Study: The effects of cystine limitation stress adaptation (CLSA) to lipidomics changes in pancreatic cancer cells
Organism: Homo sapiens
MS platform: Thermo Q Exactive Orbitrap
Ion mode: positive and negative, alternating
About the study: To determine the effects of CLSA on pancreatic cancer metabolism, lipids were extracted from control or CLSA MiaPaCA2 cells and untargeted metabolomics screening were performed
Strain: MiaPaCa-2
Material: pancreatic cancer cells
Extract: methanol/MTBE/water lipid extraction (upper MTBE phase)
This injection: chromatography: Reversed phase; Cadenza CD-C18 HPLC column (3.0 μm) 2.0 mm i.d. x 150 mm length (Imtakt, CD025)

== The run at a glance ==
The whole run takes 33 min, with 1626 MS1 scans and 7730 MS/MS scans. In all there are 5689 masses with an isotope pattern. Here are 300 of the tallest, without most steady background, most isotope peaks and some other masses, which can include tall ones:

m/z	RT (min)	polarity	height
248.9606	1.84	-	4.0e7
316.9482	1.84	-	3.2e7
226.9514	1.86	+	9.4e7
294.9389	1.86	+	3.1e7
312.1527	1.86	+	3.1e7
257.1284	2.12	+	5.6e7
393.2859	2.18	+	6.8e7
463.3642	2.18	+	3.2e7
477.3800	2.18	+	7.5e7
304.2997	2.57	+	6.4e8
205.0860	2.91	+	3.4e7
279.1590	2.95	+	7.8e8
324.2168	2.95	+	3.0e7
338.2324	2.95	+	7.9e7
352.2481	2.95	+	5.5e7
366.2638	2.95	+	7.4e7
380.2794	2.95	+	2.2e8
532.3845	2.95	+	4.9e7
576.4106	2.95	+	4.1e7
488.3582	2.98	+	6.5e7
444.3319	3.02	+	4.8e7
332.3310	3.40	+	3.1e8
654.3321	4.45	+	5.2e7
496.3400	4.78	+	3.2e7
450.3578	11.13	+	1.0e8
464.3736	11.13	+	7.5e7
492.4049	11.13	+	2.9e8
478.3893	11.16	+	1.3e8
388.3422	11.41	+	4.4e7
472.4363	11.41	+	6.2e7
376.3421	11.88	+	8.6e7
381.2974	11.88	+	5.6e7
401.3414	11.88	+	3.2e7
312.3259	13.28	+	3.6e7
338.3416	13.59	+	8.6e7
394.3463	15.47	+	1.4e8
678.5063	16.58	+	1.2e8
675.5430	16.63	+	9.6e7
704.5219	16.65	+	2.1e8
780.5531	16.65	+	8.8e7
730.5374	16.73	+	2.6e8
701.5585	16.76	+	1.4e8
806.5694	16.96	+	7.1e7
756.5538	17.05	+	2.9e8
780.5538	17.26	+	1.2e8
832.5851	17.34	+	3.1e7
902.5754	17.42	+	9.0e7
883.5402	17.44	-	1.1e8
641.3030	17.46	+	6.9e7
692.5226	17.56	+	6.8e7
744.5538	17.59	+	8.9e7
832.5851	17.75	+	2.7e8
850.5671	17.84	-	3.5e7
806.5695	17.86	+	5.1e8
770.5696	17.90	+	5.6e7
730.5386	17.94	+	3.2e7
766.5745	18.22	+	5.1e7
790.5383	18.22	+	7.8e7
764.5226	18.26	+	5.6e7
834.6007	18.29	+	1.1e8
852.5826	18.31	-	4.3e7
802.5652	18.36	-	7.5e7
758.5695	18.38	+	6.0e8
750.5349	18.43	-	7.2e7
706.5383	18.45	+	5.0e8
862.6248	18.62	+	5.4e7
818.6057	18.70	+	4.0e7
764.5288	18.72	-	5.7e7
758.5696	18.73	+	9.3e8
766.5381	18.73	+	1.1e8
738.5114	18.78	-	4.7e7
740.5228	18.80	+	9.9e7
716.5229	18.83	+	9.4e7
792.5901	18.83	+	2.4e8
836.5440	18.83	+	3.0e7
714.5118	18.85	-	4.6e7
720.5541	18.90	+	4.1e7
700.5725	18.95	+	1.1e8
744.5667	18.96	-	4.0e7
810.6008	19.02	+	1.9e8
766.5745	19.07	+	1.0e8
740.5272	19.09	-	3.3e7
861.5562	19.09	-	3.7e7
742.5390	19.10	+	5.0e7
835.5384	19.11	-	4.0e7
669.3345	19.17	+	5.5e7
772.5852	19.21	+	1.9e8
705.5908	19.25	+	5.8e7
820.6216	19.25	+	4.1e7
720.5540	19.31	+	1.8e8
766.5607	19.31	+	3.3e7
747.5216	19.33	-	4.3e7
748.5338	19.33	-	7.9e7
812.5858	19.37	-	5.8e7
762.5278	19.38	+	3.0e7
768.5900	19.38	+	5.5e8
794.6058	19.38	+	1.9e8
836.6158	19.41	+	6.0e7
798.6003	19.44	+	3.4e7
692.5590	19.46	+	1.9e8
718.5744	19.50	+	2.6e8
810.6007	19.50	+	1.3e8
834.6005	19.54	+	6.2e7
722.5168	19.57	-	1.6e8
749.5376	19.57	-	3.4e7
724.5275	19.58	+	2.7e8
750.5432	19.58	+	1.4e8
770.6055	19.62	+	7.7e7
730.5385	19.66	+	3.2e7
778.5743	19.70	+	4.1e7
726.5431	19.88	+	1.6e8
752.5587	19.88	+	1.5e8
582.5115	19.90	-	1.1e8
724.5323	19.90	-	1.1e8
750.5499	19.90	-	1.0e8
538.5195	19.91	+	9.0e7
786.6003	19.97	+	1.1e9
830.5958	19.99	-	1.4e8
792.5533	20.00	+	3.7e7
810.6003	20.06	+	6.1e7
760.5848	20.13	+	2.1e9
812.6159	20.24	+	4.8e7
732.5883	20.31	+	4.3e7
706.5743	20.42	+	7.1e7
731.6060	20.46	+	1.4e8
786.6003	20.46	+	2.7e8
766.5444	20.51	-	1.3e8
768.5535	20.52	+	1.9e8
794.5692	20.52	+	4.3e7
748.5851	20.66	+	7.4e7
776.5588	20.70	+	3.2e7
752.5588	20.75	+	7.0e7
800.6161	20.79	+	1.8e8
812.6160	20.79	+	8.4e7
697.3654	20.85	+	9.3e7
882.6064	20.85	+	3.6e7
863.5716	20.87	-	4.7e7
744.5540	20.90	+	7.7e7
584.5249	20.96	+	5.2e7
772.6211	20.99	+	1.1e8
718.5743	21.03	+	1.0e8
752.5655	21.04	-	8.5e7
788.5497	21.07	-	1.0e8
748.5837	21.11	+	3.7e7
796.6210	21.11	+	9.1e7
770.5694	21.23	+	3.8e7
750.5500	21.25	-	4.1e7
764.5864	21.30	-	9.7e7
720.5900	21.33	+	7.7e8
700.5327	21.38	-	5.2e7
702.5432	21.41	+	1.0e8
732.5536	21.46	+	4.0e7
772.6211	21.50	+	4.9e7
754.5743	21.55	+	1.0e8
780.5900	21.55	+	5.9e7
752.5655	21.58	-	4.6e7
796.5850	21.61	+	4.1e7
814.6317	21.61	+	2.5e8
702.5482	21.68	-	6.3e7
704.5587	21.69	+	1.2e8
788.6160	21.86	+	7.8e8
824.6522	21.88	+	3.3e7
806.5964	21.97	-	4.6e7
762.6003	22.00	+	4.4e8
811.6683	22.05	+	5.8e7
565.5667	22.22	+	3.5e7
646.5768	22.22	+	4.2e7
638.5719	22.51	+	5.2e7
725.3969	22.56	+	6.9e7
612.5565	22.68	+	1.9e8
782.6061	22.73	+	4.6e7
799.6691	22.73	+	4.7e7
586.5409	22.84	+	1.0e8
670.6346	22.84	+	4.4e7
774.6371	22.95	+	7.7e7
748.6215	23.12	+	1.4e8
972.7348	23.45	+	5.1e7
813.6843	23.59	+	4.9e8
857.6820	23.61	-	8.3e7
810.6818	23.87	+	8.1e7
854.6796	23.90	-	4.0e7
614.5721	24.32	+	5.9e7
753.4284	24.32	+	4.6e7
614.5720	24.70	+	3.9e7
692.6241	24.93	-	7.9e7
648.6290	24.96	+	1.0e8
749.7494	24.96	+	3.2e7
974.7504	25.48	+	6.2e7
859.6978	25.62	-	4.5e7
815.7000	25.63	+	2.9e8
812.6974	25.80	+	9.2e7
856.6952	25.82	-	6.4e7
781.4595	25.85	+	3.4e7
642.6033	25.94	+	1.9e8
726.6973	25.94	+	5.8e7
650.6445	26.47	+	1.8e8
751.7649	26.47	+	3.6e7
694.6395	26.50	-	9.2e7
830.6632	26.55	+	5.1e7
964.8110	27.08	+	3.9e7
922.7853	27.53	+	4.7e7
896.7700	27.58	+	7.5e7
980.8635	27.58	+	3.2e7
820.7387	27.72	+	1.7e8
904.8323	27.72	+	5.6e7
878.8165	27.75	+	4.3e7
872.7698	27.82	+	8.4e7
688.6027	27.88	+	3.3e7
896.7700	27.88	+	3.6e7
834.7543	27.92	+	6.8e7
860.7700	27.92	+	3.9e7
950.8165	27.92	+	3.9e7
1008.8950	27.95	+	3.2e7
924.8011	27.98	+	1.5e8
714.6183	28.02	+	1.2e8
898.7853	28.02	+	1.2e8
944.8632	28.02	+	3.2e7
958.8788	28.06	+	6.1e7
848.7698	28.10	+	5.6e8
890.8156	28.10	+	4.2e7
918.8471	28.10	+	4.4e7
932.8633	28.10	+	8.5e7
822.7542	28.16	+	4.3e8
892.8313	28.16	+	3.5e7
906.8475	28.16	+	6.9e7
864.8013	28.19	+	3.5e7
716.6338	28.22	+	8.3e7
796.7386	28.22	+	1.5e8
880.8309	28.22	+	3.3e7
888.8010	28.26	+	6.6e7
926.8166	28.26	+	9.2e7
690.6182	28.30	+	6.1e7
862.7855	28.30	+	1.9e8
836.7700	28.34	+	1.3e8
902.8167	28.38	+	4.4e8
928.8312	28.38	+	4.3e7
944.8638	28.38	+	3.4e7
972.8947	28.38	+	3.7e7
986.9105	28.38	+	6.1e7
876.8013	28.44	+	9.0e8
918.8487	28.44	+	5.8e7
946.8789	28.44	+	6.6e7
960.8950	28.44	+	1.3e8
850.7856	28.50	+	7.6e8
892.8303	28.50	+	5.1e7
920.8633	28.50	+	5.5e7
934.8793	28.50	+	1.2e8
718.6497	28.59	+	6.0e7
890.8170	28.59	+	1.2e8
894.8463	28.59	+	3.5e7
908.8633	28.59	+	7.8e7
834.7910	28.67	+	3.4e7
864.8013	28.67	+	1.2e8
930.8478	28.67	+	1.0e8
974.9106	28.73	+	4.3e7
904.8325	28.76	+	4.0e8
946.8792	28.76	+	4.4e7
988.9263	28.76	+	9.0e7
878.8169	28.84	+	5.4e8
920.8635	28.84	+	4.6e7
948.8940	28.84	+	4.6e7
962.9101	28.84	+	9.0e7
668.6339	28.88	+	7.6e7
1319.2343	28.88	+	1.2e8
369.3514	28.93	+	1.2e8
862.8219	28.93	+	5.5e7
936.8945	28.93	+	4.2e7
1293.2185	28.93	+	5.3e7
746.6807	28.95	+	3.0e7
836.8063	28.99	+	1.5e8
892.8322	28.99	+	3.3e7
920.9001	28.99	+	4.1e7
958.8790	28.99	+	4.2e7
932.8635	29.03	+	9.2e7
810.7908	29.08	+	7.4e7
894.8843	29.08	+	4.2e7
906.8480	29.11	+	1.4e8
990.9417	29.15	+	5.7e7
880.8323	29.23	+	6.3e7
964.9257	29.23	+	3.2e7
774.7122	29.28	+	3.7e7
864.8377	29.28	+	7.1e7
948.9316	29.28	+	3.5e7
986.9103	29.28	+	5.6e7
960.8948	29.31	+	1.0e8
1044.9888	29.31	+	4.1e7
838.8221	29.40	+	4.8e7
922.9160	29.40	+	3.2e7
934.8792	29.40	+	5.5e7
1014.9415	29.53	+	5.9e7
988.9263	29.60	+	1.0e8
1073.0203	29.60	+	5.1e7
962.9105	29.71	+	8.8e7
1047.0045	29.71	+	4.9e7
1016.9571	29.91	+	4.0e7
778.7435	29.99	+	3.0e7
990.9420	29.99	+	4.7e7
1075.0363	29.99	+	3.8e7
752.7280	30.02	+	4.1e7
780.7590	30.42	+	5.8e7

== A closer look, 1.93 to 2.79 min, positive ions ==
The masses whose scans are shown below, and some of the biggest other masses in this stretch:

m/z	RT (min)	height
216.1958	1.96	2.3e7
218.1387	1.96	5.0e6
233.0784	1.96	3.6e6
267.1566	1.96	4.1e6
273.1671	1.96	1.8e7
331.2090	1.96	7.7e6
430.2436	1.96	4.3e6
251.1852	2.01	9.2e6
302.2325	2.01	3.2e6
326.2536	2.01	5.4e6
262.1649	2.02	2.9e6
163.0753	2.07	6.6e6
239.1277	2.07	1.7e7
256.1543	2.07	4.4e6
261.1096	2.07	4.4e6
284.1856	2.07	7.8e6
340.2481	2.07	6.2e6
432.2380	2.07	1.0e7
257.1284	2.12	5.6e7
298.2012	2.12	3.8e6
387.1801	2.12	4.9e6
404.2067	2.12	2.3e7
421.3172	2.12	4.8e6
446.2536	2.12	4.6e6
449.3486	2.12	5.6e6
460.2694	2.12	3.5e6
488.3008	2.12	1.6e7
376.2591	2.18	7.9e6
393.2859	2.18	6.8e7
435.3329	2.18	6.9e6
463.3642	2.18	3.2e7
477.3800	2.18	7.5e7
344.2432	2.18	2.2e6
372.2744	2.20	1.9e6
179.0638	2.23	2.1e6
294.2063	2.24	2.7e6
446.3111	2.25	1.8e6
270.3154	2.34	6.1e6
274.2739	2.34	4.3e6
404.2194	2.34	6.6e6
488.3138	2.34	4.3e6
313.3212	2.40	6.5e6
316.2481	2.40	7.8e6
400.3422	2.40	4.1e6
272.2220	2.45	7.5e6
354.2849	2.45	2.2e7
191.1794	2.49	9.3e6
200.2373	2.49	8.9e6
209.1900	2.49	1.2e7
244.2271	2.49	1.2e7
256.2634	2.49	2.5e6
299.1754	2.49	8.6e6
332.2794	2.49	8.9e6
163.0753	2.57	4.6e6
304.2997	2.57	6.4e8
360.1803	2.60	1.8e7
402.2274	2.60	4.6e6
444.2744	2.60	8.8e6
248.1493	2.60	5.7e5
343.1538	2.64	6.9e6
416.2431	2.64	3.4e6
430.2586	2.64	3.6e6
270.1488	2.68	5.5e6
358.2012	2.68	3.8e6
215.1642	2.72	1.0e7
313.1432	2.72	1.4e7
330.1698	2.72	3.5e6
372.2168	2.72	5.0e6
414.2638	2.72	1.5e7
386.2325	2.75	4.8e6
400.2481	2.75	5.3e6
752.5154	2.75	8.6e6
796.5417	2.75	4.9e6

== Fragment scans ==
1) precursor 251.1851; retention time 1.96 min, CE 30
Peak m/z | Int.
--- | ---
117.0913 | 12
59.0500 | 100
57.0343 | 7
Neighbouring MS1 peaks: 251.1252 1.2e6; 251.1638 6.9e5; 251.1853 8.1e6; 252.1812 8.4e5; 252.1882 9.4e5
Fragments: 117.0913 C6H13O2+, 59.0500 C3H7O+. [M+H]+ of C12H26O5; a weak lead is Tetrapropylene glycol, CC(O)COC(C)COC(C)COC(C)CO or something close to it. Confidence 0.51. Likely class: Organooxygen compounds.
Chance of each structure for C12H26O5 [M+H]+:
  Tetrapropylene glycol, CC(O)COC(C)COC(C)COC(C)CO (33%)
  CC(O)COCC(C)OC(C)COCC(C)O (7%)
  1-[2-[2-(2-hydroxypropoxy)propoxy]propoxy]propan-2-ol, CC(O)COCC(C)OCC(C)OCC(C)O (6%)
  3-[3-[3-(3-hydroxypropoxy)propoxy]propoxy]propan-1-ol, OCCCOCCCOCCCOCCCO (4%)
  not listed (50%)

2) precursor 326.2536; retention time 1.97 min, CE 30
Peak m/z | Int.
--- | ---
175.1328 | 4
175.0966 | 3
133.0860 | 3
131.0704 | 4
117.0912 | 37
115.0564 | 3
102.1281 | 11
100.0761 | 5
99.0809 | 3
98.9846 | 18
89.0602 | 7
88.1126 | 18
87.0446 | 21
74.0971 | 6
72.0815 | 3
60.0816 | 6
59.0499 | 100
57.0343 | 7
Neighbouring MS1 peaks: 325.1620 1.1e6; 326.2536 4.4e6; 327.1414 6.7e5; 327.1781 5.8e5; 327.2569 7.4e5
Fragment formulas: 175.1328 C9H19O3+, 117.0912 C6H13O2+, 89.0602 C4H9O2+, 87.0446 C4H7O2+, 59.0499 C3H7O+, 57.0343 C3H5O+. Likely PPG (5), CC(O)COC(C)COC(C)COC(C)COC(C)CO or a close isomer (C15H32O6, [M+NH4]+). Confidence 0.77. Likely class: Organooxygen compounds.
Chance of each structure for C15H32O6 [M+NH4]+:
  PPG (5), CC(O)COC(C)COC(C)COC(C)COC(C)CO (40%)
  OCCCOCCCOCCCOCCCOCCCO (13%)
  not listed (47%)

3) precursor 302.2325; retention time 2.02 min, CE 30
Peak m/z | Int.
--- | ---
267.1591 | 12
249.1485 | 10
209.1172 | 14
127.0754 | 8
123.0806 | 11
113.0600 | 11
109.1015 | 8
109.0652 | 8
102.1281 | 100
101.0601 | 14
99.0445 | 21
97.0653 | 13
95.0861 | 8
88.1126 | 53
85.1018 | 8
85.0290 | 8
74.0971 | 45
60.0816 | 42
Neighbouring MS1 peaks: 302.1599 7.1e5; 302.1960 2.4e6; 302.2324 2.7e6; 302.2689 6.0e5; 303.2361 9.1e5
Tentative composition C16H32NO4+. Confidence 0.78. The spectrum may be mixed.

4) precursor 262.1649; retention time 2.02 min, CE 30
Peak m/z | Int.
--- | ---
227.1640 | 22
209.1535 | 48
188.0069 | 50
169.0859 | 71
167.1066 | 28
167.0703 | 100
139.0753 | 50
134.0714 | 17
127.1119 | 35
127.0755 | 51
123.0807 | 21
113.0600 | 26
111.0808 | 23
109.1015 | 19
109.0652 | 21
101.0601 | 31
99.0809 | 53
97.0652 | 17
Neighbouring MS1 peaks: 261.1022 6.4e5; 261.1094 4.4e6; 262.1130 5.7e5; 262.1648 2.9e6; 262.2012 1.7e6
Ion C12H24NO5+, likely [M+NH4]+ of C12H20O5; structure open. This scan alone may not settle the call. Confidence 0.92. The spectrum may be mixed.

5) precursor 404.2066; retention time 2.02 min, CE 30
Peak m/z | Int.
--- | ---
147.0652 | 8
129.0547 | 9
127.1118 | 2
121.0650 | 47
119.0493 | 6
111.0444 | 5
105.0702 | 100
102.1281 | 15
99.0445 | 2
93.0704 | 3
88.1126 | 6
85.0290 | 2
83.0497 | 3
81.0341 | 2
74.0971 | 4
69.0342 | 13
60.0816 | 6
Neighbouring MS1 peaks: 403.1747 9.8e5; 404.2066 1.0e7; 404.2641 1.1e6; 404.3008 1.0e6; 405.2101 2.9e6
The ion is C22H30NO6+. Confidence 1.00.

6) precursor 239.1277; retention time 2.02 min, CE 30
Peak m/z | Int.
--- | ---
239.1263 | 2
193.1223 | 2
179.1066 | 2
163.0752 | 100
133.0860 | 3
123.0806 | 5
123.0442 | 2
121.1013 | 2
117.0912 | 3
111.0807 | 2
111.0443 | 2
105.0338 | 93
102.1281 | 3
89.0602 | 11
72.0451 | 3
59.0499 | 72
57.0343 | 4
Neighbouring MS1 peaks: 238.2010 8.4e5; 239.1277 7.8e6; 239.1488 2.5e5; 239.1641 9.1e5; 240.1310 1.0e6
Ion C13H19O4+, likely [M+H]+ of C13H18O4; structure open. Confidence 0.98. Likely class: Benzene and substituted derivatives.
Chance of each structure for C13H18O4 [M+H]+:
  1-(2-hydroxypropoxy)propan-2-yl benzoate, CC(O)COCC(C)OC(=O)c1ccccc1 (10%)
  not listed (90%)

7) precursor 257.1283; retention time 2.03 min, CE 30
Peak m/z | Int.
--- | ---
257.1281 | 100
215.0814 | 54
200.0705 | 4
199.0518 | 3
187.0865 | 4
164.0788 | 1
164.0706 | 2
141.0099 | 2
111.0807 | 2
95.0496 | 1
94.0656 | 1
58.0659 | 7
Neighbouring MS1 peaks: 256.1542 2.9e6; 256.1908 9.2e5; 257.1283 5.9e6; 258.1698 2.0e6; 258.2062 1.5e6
Peaks explained: 215.0814 C12H11N2O2+, 58.0659 C3H8N+. The ion is C15H17N2O2+. Confidence 0.98.

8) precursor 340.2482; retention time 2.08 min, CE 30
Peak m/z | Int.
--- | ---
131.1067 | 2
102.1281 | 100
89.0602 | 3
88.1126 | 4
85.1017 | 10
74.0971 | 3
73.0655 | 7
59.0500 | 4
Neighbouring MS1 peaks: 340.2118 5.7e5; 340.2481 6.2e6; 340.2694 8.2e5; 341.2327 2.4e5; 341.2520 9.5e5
The ion is C19H34NO4+. Confidence 0.93.

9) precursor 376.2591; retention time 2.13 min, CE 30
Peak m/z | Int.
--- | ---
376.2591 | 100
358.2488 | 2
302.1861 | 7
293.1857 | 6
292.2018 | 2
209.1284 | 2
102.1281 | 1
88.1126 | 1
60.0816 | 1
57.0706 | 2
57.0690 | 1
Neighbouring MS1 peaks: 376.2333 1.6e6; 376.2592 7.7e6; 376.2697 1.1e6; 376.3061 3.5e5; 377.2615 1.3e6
The ion is C21H34N3O3+. Confidence 0.93.

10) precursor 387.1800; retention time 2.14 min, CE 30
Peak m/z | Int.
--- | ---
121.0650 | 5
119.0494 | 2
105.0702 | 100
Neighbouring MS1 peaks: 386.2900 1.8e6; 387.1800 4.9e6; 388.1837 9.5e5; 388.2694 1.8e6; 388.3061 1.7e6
The ion is C22H27O6+. Confidence 1.00.

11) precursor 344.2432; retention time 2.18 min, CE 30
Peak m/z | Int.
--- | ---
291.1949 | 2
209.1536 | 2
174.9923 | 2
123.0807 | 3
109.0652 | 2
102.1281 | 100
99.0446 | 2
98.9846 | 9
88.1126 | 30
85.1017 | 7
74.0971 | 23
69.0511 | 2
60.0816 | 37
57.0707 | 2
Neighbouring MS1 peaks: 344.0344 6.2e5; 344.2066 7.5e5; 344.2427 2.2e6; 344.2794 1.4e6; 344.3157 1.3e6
Tentative composition C18H34NO5+. Confidence 0.81. The spectrum may be mixed.

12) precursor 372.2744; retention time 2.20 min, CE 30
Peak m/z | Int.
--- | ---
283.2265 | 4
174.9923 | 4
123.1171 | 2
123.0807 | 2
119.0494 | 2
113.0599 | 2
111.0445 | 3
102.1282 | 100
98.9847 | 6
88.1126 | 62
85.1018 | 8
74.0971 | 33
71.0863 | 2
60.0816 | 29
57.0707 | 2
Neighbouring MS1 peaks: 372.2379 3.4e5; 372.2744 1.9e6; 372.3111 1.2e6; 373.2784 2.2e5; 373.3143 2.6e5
Assigned product ions: 283.2265 C17H31O3+, 102.1282 C6H16N+, 88.1126 C5H14N+, 85.1018 C6H13+, 74.0971 C4H12N+, 60.0816 C3H10N+. Tentative composition C20H38NO5+. Confidence 0.73.

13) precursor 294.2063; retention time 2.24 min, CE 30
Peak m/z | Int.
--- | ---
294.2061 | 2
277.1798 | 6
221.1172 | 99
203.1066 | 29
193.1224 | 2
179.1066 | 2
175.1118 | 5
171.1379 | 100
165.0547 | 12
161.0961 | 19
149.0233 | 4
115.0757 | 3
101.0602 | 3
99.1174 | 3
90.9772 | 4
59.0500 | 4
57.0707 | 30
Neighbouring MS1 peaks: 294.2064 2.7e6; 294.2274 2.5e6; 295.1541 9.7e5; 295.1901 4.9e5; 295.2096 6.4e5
The ion is C17H28NO3+. This scan alone may not settle the call. Confidence 0.98.

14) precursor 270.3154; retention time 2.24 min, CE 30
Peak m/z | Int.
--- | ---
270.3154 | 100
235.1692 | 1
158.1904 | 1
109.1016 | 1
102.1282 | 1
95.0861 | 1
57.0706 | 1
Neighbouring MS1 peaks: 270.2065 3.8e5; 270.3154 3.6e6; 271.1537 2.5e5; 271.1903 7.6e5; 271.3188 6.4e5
Assigned ions: 158.1904 C10H24N+, 102.1282 C6H16N+, 57.0706 C4H9+. The ion is C18H40N+. Confidence 1.00. Likely class: Organonitrogen compounds.

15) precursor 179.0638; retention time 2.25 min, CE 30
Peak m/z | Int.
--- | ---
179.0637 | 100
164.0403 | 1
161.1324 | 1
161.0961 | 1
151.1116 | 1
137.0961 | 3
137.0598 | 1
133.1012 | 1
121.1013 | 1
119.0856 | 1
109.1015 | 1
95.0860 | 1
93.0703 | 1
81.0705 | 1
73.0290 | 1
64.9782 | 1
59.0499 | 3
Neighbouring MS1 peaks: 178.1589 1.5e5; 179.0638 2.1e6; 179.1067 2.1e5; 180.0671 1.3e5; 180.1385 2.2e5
Small ions: 119.0856 C9H11+, 93.0703 C7H9+.

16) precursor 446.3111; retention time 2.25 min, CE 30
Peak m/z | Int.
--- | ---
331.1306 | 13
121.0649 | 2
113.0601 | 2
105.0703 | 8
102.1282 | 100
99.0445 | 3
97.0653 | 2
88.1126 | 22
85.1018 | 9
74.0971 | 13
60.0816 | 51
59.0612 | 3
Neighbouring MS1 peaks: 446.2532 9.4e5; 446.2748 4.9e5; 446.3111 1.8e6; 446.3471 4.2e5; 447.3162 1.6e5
Small ions: 105.0703 C8H9+, 102.1282 C6H16N+, 88.1126 C5H14N+, 85.1018 C6H13+, 74.0971 C4H12N+. The spectrum may be mixed.

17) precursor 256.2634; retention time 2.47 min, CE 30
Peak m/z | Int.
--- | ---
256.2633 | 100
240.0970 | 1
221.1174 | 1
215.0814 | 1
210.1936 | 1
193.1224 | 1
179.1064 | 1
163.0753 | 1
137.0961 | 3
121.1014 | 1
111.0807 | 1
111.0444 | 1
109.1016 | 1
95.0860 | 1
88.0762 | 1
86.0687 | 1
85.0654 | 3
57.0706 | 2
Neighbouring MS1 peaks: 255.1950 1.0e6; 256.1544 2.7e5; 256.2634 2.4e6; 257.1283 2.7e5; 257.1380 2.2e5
Assigned product ions: 88.0762 C4H10NO+, 85.0654 C5H9O+, 57.0706 C4H9+. Tentative composition C16H34NO+.

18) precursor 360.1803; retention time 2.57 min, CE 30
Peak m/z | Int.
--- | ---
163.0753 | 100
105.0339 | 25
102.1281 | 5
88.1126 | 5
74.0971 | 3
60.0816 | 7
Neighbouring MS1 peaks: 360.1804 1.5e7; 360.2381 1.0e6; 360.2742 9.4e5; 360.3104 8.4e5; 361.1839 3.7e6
Assigned ions: 163.0753 C10H11O2+, 105.0339 C7H5O+. Tentative composition C20H26NO5+. Confidence 0.78. Likely class: Benzene and substituted derivatives.

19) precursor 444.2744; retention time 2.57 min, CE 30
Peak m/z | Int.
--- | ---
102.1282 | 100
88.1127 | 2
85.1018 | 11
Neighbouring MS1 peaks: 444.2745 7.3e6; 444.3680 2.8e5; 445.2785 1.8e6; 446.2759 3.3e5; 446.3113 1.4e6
Fragment formulas: 102.1282 C6H16N+, 85.1018 C6H13+. Level 4: C26H38NO5+.

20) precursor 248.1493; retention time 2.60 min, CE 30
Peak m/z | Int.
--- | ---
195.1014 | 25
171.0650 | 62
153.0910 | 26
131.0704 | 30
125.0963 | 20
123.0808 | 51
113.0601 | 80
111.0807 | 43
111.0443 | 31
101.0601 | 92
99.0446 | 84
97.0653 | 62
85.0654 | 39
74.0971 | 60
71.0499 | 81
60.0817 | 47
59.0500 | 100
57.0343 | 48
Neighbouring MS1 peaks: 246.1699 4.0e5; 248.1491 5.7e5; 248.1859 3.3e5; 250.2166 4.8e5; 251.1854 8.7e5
Tentative composition C11H22NO5+. Confidence 0.87.

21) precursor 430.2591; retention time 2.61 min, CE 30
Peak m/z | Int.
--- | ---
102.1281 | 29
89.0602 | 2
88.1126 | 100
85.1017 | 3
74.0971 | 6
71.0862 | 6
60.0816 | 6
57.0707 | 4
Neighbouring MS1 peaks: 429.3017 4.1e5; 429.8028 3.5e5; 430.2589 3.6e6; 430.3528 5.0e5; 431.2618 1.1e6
The ion is best explained as C25H36NO5+.

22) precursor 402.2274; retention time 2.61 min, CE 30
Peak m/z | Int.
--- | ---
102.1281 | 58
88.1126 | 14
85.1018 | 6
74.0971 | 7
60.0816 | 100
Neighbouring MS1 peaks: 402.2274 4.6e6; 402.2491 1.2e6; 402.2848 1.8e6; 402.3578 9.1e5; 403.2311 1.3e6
Precursor ion composition C23H32NO5+; no structure assigned.

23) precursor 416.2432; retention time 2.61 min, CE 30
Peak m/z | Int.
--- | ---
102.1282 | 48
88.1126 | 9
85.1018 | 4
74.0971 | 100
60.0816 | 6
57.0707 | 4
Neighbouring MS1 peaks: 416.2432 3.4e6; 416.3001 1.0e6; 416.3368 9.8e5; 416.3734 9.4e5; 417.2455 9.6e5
Candidate ion formulas, none certain: C24H34NO5+ 0.89. Small ions: 102.1282 C6H16N+, 88.1126 C5H14N+, 74.0971 C4H12N+.

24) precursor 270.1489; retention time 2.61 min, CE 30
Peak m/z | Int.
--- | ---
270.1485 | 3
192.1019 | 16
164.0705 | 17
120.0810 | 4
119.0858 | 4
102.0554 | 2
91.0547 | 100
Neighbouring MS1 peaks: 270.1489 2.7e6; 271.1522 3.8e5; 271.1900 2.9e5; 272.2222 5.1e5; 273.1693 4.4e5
Ion C17H20NO2+, likely [M+H]+ of C17H19NO2; structure open. Confidence 0.89.

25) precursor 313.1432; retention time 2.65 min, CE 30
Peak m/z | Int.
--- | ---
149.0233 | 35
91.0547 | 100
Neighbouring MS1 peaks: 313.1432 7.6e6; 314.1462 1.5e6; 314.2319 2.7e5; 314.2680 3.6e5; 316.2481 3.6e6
Assigned product ions: 149.0233 C8H5O3+, 91.0547 C7H7+. Likely Benzyl butyl phthalate, CCCCOC(=O)c1ccccc1C(=O)OCc1ccccc1 or a close isomer (C19H20O4, [M+H]+). Confidence 0.81. Likely class: Benzene and substituted derivatives.

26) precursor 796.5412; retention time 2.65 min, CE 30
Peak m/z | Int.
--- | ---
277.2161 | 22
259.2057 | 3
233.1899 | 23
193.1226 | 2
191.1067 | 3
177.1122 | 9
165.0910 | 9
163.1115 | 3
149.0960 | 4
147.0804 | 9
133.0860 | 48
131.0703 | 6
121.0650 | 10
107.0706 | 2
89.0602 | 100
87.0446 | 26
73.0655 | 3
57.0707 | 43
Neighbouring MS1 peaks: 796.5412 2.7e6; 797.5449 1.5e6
Ion C40H78NO14+, likely [M+NH4]+ of C40H74O14; structure open. Confidence 0.98. Likely class: Benzene and substituted derivatives.
Chance of each structure for C40H74O14 [M+NH4]+:
  Triton X-100.13, CC(C)(C)CC(C)(C)c1ccc(OCCOCCOCCOCCOCCOCCOCCOCCOCCOCCOCCOCCOCCO)cc1 (48%)
  CCCCCCCCc1ccc(OCCOCCOCCOCCOCCOCCOCCOCCOCCOCCOCCOCCOCCO)cc1 (15%)
  not listed (37%)

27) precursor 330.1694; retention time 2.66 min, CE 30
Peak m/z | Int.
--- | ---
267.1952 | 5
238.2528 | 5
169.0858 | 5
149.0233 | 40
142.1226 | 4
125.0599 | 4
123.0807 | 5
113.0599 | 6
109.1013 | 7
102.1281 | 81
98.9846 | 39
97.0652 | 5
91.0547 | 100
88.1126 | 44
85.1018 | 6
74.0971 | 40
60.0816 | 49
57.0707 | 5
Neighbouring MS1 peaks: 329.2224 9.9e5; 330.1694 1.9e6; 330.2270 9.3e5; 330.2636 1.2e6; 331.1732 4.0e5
Elutes with scan 25, and together they fit one molecule, C19H20O4, as [M+H]+ there and [M+NH4]+ here. So this ion is probably C19H24NO4+.

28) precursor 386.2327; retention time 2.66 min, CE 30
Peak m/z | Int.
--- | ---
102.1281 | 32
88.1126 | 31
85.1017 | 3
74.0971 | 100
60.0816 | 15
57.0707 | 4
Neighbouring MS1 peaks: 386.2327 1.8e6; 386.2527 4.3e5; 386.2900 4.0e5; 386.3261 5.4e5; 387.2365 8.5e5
Level 4: C23H32NO4+.

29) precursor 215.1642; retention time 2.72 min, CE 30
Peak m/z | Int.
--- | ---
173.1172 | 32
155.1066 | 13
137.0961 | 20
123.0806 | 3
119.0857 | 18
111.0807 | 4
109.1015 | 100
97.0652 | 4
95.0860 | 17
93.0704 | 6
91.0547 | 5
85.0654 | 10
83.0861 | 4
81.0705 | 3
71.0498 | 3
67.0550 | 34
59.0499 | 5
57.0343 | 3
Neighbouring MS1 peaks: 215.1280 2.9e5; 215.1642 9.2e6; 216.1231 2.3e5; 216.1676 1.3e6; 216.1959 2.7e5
Fragment formulas: 173.1172 C9H17O3+, 137.0961 C9H13O+, 109.1015 C8H13+, 67.0550 C5H7+. The ion is C12H23O3+. Confidence 0.99.

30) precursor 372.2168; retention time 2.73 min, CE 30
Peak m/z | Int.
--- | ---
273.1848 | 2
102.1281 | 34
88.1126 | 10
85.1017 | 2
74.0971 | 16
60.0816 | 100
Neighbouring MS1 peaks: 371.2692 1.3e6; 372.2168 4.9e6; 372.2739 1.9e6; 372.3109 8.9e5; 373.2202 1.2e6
Tentative composition C22H30NO4+. Confidence 0.82.

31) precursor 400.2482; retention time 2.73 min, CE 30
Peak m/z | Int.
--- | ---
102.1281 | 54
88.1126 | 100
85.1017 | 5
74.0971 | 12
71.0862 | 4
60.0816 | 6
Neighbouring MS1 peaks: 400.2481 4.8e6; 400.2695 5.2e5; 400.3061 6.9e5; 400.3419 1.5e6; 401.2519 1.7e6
Fragments: 102.1281 C6H16N+, 88.1126 C5H14N+, 74.0971 C4H12N+. Formula only (level 4): ion C24H34NO4+; adduct uncertain.

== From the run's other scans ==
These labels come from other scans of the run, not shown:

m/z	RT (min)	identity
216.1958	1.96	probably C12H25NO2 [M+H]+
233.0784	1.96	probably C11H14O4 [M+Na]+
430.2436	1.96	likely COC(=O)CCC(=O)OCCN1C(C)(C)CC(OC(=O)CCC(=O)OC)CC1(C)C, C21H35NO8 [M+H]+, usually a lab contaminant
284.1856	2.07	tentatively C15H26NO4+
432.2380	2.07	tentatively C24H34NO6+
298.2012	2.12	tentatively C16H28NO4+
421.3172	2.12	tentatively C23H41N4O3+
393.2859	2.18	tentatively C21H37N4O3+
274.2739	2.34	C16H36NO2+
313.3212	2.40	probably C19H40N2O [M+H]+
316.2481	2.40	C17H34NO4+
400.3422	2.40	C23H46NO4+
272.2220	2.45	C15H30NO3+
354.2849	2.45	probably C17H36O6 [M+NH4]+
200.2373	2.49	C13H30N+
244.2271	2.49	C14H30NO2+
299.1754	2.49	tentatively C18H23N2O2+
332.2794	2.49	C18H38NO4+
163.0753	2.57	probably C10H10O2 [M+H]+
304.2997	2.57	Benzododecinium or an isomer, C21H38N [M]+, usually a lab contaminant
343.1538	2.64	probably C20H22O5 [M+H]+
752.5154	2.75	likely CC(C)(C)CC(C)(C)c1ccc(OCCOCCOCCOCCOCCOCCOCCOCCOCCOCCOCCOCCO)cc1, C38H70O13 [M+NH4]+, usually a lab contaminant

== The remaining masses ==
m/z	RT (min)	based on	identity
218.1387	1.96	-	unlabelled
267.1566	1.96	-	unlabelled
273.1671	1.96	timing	probably [M+Na]+ of the molecule that gives 251.1852 (tentatively Tetrapropylene glycol or an isomer), usually a lab contaminant
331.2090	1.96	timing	probably [M+Na]+ of the molecule that gives 326.2536 (likely PPG (5) or an isomer), usually a lab contaminant
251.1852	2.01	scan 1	tentatively Tetrapropylene glycol or an isomer, C12H26O5 [M+H]+, usually a lab contaminant
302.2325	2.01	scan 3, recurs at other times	tentatively C16H32NO4+ (the spectrum may be mixed) (perhaps background, or a peak's tail)
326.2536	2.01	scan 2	likely PPG (5) or an isomer, C15H32O6 [M+NH4]+, usually a lab contaminant
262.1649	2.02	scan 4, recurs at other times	probably C12H20O5 [M+NH4]+ (the spectrum may be mixed) (perhaps background, or a peak's tail)
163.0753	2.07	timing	probably an in-source fragment of the molecule that gives 239.1277 (C13H18O4)
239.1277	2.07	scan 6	probably C13H18O4 [M+H]+
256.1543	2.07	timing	probably [M+NH4]+ of the molecule that gives 239.1277 (C13H18O4)
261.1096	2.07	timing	probably [M+Na]+ of the molecule that gives 239.1277 (C13H18O4)
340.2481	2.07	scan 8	C19H34NO4+
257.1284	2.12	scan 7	C15H17N2O2+
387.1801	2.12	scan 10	C22H27O6+
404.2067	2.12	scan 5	C22H30NO6+
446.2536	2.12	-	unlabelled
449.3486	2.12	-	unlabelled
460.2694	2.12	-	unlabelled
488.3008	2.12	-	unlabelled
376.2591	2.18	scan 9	C21H34N3O3+
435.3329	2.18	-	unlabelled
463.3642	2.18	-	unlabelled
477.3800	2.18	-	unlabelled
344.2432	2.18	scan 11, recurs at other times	tentatively C18H34NO5+ (the spectrum may be mixed) (perhaps background, or a peak's tail)
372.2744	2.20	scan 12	tentatively C20H38NO5+
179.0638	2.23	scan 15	unlabelled
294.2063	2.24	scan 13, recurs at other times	probably C17H28NO3+ (perhaps background, or a peak's tail)
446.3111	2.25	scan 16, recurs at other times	unlabelled (perhaps background, or a peak's tail)
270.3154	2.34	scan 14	C18H40N+
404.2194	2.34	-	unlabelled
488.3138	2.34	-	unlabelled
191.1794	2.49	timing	probably [M+H-2H2O]+ of the molecule that gives 244.2271 (C14H26O2)
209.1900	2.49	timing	probably [M+H-H2O]+ of the molecule that gives 244.2271 (C14H26O2)
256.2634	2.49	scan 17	tentatively C16H34NO+
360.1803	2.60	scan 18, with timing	probably [M+NH4]+ of the molecule that gives 343.1538 (C20H22O5)
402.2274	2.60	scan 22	C23H32NO5+
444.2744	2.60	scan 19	C26H38NO5+
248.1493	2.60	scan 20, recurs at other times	tentatively C11H22NO5+ (perhaps background, or a peak's tail)
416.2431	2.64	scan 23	unlabelled
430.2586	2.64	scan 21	C25H36NO5+
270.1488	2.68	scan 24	probably C17H19NO2 [M+H]+
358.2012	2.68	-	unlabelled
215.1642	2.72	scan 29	C12H23O3+
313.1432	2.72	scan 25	likely Benzyl butyl phthalate or an isomer, C19H20O4 [M+H]+, usually a lab contaminant
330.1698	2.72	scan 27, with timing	probably [M+NH4]+ of the molecule that gives 313.1432 (likely Benzyl butyl phthalate or an isomer), usually a lab contaminant
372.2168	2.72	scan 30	tentatively C22H30NO4+
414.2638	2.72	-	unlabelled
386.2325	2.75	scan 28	C23H32NO4+
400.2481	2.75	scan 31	C24H34NO4+
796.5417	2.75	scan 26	probably C40H74O14 [M+NH4]+, in a PEG-type series, so probably a contaminant

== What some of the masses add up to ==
- At 2.01 min, 2 masses probably come from one molecule, likely PPG (5) or an isomer (C15H32O6), usually a lab contaminant: 326.2536 [M+NH4]+ and 331.2090 [M+Na]+.
- At 2.01 min, 2 masses probably come from one molecule, tentatively Tetrapropylene glycol or an isomer (C12H26O5), usually a lab contaminant: 251.1852 [M+H]+ and 273.1671 [M+Na]+.
- At 2.07 min, 4 masses probably come from one molecule, C13H18O4: 239.1277 [M+H]+, 261.1096 [M+Na]+, 256.1543 [M+NH4]+ and 163.0753 fragment.
- At 2.49 min, 3 masses probably come from one molecule, C14H26O2: 244.2271 [M+NH4]+, 209.1900 [M+H-H2O]+ and 191.1794 [M+H-2H2O]+.
- At 2.64 min, 2 masses probably come from one molecule, C20H22O5: 343.1538 [M+H]+ and 360.1803 [M+NH4]+.
- At 2.72 min, 2 masses probably come from one molecule, likely Benzyl butyl phthalate or an isomer (C19H20O4), usually a lab contaminant: 313.1432 [M+H]+ and 330.1698 [M+NH4]+.